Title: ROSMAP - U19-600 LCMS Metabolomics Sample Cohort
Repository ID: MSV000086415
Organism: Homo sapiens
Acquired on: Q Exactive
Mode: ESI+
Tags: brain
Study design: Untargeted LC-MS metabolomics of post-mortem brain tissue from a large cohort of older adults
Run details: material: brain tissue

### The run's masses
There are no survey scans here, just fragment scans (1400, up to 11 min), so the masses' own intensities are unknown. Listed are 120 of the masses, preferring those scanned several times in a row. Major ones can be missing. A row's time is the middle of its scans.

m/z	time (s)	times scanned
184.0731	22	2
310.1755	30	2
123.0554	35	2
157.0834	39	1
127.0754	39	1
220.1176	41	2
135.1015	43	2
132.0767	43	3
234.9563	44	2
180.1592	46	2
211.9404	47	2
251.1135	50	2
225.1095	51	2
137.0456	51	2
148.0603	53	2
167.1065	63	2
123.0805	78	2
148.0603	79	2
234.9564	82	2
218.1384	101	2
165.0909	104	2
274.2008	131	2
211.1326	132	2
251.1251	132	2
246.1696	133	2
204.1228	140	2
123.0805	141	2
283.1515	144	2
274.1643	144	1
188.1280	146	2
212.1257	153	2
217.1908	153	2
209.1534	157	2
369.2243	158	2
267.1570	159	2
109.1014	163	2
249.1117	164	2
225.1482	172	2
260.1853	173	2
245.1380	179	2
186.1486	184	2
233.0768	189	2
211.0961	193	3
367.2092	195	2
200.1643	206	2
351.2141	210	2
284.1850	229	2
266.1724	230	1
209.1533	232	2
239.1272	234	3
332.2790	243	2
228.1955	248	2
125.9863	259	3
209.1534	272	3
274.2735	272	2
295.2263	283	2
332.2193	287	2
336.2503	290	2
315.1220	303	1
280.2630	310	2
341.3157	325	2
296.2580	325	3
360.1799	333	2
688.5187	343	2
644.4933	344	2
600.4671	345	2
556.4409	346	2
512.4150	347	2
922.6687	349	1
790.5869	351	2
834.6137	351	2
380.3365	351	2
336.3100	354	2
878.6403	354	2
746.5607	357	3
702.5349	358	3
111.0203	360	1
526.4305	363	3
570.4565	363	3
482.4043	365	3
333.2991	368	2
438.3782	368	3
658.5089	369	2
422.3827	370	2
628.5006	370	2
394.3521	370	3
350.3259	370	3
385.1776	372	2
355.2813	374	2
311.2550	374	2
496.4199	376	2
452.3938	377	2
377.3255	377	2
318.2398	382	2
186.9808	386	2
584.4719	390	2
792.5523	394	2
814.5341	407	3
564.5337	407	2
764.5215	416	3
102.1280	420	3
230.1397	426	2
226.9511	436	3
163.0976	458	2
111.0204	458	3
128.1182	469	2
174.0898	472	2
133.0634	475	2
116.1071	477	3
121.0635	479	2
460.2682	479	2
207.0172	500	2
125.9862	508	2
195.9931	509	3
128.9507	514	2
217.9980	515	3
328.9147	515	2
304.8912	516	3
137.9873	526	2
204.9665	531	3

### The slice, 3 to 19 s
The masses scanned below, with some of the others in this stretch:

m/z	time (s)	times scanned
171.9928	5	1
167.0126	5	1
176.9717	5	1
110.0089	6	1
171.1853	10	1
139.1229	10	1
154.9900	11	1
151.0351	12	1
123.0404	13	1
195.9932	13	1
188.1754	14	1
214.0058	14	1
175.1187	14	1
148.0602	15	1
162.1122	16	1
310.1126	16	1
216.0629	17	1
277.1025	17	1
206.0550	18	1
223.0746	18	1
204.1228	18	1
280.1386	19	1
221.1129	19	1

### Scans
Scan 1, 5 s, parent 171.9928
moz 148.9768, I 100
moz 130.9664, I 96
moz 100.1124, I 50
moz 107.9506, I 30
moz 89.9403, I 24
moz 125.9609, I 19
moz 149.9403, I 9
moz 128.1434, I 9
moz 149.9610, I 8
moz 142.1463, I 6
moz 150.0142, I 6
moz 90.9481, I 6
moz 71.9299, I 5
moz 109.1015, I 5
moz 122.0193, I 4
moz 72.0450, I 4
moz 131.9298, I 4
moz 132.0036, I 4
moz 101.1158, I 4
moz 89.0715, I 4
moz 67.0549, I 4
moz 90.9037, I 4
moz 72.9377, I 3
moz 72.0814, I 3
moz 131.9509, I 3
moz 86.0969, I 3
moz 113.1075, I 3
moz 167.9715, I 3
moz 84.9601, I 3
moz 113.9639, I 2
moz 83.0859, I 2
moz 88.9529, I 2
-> Likely inorganic or metal-containing ion.

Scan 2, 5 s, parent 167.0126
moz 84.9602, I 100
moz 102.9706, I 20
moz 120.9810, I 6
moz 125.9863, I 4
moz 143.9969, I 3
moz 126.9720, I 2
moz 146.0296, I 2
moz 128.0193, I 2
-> Likely inorganic or metal-containing ion.

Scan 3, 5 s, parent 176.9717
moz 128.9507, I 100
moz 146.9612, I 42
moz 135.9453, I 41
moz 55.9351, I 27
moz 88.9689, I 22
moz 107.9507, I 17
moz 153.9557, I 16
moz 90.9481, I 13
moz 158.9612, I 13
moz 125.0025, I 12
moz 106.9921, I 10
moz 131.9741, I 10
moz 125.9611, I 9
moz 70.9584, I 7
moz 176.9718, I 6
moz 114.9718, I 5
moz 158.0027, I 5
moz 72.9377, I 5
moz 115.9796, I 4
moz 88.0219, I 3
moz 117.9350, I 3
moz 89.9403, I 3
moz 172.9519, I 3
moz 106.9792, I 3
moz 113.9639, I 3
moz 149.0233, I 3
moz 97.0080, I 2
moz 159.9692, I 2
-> Likely inorganic or metal-containing ion.

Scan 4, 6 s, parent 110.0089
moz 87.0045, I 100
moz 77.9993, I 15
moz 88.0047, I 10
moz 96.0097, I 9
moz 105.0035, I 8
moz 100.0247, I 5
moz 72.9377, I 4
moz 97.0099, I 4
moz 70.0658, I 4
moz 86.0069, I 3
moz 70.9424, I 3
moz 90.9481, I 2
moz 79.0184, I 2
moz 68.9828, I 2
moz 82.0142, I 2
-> Likely magnesium adduct ion: MgC3H4NO2+.

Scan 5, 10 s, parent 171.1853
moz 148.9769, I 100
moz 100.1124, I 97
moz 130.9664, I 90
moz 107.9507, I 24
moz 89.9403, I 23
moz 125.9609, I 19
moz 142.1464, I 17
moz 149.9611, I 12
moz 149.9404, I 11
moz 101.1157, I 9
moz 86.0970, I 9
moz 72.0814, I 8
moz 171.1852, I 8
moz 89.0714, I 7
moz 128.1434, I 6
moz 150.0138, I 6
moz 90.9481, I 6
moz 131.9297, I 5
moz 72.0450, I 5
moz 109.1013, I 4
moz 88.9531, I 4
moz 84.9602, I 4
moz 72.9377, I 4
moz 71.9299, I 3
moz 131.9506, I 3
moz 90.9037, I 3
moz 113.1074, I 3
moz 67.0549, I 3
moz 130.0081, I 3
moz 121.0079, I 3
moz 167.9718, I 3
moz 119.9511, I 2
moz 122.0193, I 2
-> The ion is C10H23N2+. A better scan would help confirm this. Some main peaks are unassigned, so the spectrum may be mixed.

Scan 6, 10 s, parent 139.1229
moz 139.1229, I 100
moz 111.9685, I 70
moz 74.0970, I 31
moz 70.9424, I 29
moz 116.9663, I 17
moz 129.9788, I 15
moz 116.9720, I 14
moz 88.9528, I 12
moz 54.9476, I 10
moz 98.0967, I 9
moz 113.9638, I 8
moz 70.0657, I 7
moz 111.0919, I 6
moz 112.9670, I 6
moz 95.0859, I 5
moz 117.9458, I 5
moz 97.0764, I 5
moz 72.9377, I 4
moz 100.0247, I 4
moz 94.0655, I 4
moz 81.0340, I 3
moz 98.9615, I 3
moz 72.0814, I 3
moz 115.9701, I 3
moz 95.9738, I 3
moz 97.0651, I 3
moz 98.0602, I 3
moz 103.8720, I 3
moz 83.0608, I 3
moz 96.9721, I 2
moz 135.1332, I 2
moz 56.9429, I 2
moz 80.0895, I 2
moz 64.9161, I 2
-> Ion formula probably C8H15N2+. This ion alone may not settle the call. Some main peaks are unassigned, so the spectrum may be mixed.

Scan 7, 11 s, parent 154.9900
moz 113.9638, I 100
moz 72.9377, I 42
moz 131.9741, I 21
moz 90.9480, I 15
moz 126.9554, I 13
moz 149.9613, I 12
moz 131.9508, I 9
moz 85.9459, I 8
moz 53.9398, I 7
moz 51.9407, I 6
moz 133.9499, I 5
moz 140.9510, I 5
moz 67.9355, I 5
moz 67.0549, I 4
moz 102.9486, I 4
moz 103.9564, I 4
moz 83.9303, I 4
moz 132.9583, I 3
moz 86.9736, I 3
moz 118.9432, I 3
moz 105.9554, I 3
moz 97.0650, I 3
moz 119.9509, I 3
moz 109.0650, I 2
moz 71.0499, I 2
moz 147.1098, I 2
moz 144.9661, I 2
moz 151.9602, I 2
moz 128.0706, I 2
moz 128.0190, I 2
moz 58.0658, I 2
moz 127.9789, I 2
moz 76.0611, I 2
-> Likely inorganic or metal-containing ion.

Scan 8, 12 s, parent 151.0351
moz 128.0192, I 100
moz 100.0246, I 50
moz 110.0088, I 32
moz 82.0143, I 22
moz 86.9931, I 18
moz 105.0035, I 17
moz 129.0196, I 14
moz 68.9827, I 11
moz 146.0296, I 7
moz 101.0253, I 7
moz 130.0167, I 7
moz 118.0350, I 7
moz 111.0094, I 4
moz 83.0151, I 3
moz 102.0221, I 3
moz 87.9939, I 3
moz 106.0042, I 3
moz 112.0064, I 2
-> Likely magnesium adduct ion: MgC5H7N2O2+.

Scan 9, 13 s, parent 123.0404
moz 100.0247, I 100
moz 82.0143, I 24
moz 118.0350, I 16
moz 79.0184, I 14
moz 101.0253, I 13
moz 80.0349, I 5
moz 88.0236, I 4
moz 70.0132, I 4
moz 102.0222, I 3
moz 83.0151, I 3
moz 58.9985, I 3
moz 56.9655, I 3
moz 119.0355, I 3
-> Likely magnesium adduct ion: MgC4H7N2O+.

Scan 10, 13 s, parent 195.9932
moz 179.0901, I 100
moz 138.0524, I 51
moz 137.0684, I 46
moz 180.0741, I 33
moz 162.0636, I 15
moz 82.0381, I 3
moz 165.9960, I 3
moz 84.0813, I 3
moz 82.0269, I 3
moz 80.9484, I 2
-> Likely inorganic or metal-containing ion. A better scan would help confirm this.

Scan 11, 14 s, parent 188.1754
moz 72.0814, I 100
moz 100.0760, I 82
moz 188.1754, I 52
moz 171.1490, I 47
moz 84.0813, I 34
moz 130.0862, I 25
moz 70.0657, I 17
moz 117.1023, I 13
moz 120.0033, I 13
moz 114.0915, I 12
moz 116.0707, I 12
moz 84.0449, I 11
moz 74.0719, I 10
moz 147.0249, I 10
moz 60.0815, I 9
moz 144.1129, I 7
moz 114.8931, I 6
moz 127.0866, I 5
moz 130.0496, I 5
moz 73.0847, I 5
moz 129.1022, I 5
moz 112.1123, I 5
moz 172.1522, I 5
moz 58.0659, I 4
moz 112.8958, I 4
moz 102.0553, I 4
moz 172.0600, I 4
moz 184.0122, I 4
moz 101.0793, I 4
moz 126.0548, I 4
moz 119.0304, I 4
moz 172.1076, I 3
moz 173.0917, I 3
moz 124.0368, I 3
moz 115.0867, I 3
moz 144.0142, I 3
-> Likely N1-Acetylspermidine, CC(=O)NCCCNCCCCN (C9H21N3O, [M+H]+). Class: Carboximidic acids and derivatives.
Assigned peaks:
  58.0659 C3H8N+
  60.0815 C3H10N+
  70.0657 C4H8N+
  72.0814 C4H10N+ from *CCCCN
  84.0449 C4H6NO+
  84.0813 C5H10N+
  100.0760 C5H10NO+ from *CCCNC(C)=O
  112.1123 C7H14N+
  114.0915 C6H12NO+
  117.1023 C5H13N2O+ from *NCCCNC(C)=O
  129.1022 C6H13N2O+ from *CNCCCNC(C)=O
  144.1129 C6H14N3O+
  171.1490 C9H19N2O+
  188.1754 C9H22N3O+ precursor
Structure candidates for C9H21N3O [M+H]+, most likely first:
  N1-Acetylspermidine, CC(=O)NCCCNCCCCN: 0.78
  N8-Acetylspermidine, CC(=O)NCCCCNCCCN: 0.03
  something else: 0.19

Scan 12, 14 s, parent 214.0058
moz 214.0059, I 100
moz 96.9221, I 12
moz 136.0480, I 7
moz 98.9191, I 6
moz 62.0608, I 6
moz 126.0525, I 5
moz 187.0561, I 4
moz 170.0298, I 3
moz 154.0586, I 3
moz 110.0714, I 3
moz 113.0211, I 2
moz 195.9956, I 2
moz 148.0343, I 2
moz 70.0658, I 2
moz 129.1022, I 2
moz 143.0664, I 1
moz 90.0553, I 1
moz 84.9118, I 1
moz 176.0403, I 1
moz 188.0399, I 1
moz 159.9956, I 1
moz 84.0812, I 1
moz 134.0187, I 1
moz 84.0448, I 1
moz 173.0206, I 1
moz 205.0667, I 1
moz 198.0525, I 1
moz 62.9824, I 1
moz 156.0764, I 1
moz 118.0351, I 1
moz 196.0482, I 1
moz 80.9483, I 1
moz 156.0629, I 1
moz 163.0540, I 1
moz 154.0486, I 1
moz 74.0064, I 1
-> Neutral losses: H2O to 195.9956.

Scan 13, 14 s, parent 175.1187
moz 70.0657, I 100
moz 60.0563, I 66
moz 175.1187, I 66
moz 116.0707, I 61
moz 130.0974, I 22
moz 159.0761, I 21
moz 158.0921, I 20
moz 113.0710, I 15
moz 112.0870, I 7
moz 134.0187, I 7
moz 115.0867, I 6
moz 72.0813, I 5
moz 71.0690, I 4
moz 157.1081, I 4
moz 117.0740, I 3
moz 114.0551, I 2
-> Tentatively Arginine, NC(N)=NCCCC(N)C(=O)O (C6H14N4O2, [M+H]+). Class: Carboxylic acids and derivatives.
Assigned peaks:
  70.0657 C4H8N+
  72.0813 C4H10N+
  112.0870 C5H10N3+
  113.0710 C5H9N2O+
  115.0867 C5H11N2O+
  116.0707 C5H10NO2+
  130.0974 C5H12N3O+
  158.0921 C6H12N3O2+
  175.1187 C6H15N4O2+ precursor
Structure candidates for C6H14N4O2 [M+H]+, most likely first:
  Arginine, NC(N)=NCCCC(N)C(=O)O: 0.68
  something else: 0.32

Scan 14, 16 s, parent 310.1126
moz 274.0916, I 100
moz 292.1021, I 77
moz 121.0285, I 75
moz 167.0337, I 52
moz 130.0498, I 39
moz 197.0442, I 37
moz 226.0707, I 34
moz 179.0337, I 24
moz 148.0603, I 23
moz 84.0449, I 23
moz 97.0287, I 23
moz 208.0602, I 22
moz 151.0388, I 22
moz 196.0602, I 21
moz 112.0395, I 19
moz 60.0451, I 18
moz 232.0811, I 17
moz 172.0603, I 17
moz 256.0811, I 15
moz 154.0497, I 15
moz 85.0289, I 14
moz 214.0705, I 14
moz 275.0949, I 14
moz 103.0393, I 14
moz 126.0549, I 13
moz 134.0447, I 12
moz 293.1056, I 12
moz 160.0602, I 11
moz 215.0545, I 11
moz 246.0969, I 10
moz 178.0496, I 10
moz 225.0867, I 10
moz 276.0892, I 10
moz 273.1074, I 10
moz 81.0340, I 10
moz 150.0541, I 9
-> Tentatively N-acetylneuraminate, CC(=O)NC1C(O)CC(O)(C(=O)O)OC1C(O)C(O)CO (C11H19NO9, [M+H]+). Class: Organooxygen compounds.
Assigned peaks:
  60.0451 C2H6NO+
  81.0340 C5H5O+
  84.0449 C4H6NO+
  85.0289 C4H5O2+
  97.0287 C5H5O2+
  103.0393 C4H7O3+
  112.0395 C5H6NO2+
  121.0285 C7H5O2+
  126.0549 C6H8NO2+
  130.0498 C5H8NO3+
  134.0447 C4H8NO4+
  148.0603 C5H10NO4+
  151.0388 C8H7O3+
  154.0497 C7H8NO3+
  160.0602 C6H10NO4+
  167.0337 C8H7O4+
  172.0603 C7H10NO4+
  178.0496 C9H8NO3+
  179.0337 C9H7O4+
  196.0602 C9H10NO4+
  197.0442 C9H9O5+
  208.0602 C10H10NO4+
  214.0705 C9H12NO5+
  215.0545 C9H11O6+
  226.0707 C10H12NO5+
  232.0811 C9H14NO6+
  246.0969 C10H16NO6+
  256.0811 C11H14NO6+
  274.0916 C11H16NO7+
  292.1021 C11H18NO8+
Structure candidates for C11H19NO9 [M+H]+, most likely first:
  N-acetylneuraminate, CC(=O)NC1C(O)CC(O)(C(=O)O)OC1C(O)C(O)CO: 0.63
  Aceneuramic acid, CC(=O)NC(C(O)CC(=O)C(=O)O)C(O)C(O)C(O)CO: 0.08
  CC(=O)NC(C(O)C(O)CO)C1OC(O)(C(=O)O)CC1O: 0.04
  CC(=O)NC1C(O)CC2(OC1C(O)C(O)CO)OC2(O)O: 0.03
  something else: 0.22

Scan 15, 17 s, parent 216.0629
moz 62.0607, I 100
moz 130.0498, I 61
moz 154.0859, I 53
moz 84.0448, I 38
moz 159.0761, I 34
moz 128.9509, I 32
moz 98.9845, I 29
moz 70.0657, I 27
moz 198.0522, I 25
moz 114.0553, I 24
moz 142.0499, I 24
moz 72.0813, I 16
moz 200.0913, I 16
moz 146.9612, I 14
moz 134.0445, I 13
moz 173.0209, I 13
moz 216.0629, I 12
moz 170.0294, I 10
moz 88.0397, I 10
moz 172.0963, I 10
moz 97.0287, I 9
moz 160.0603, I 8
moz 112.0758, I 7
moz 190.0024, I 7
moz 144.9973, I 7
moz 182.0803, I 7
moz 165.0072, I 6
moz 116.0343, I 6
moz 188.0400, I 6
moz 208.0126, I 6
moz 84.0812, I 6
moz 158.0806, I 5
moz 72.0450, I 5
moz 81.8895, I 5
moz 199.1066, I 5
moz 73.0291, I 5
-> Likely glycerol-3-phosphoethanolamine, NCCOP(=O)(O)OCC(O)CO (C5H14NO6P, [M+H]+).
Assigned peaks:
  62.0607 C2H8NO+
  70.0657 C4H8N+
  72.0450 C3H6NO+
  72.0813 C4H10N+
  73.0291 C3H5O2+
  84.0448 C4H6NO+
  84.0812 C5H10N+
  88.0397 C3H6NO2+
  97.0287 C5H5O2+
  98.9845 H4O4P+
  114.0553 C5H8NO2+
  116.0343 C4H6NO3+
  130.0498 C5H8NO3+
  173.0209 C3H10O6P+
  198.0522 C5H13NO5P+
  216.0629 C5H15NO6P+ precursor
Structure candidates for C5H14NO6P [M+H]+, most likely first:
  glycerol-3-phosphoethanolamine, NCCOP(=O)(O)OCC(O)CO: 0.87
  something else: 0.13

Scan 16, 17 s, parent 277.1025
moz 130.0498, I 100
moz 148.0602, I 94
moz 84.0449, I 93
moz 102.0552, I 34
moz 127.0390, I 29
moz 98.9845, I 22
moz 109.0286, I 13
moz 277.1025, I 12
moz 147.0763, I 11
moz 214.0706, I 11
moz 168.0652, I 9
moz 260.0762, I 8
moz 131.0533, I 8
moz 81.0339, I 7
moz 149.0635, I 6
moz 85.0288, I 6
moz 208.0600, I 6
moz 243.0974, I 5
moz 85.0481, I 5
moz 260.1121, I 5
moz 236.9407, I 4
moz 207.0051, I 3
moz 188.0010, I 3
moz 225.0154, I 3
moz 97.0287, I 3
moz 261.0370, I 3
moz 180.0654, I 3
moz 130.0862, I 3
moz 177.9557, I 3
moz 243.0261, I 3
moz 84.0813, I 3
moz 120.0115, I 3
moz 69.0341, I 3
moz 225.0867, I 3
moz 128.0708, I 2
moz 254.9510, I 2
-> Tentatively .gamma.-Glutamyl-L-glutamic Acid, NC(CCC(=O)NC(CCC(=O)O)C(=O)O)C(=O)O (C10H16N2O7, [M+H]+). Class: Carboxylic acids and derivatives.
Assigned peaks:
  81.0339 C5H5O+
  84.0449 C4H6NO+
  85.0288 C4H5O2+
  102.0552 C4H8NO2+
  109.0286 C6H5O2+
  127.0390 C6H7O3+
  130.0498 C5H8NO3+
  147.0763 C5H11N2O3+
  148.0602 C5H10NO4+
  168.0652 C8H10NO3+
  214.0706 C9H12NO5+
  260.0762 C10H14NO7+
  277.1025 C10H17N2O7+ precursor
Structure candidates for C10H16N2O7 [M+H]+, most likely first:
  .gamma.-Glutamyl-L-glutamic Acid, NC(CCC(=O)NC(CCC(=O)O)C(=O)O)C(=O)O: 0.55
  Glu-glu, NC(CCC(=O)O)C(=O)NC(CCC(=O)O)C(=O)O: 0.06
  something else: 0.39

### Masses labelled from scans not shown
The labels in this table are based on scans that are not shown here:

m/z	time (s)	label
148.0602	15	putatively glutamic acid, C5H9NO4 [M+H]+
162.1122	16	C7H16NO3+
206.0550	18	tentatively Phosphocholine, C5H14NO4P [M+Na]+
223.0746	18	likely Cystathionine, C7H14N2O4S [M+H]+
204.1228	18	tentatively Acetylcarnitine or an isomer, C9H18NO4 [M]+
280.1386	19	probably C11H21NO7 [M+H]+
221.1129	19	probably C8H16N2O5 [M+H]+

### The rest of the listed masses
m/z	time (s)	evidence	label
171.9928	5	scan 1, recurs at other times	probably an inorganic or metal-containing ion (perhaps background, or a peak's tail)
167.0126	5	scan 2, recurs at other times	probably an inorganic or metal-containing ion (perhaps background, or a peak's tail)
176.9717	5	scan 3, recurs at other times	probably an inorganic or metal-containing ion (perhaps background, or a peak's tail)
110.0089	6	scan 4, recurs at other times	probably a magnesium adduct ion (perhaps background, or a peak's tail)
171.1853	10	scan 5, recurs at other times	probably C10H23N2+ (the spectrum may be mixed) (perhaps background, or a peak's tail)
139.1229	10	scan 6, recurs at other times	tentatively C8H15N2+ (the spectrum may be mixed) (perhaps background, or a peak's tail)
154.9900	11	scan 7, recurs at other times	probably an inorganic or metal-containing ion (perhaps background, or a peak's tail)
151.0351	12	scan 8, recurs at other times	probably a magnesium adduct ion (perhaps background, or a peak's tail)
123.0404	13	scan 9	probably a magnesium adduct ion
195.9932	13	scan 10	probably an inorganic or metal-containing ion
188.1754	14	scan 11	likely N1-Acetylspermidine, C9H21N3O [M+H]+
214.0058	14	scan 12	no label
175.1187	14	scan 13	tentatively Arginine, C6H14N4O2 [M+H]+
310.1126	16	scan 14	tentatively N-acetylneuraminate, C11H19NO9 [M+H]+
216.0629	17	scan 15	likely glycerol-3-phosphoethanolamine, C5H14NO6P [M+H]+
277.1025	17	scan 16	tentatively .gamma.-Glutamyl-L-glutamic Acid, C10H16N2O7 [M+H]+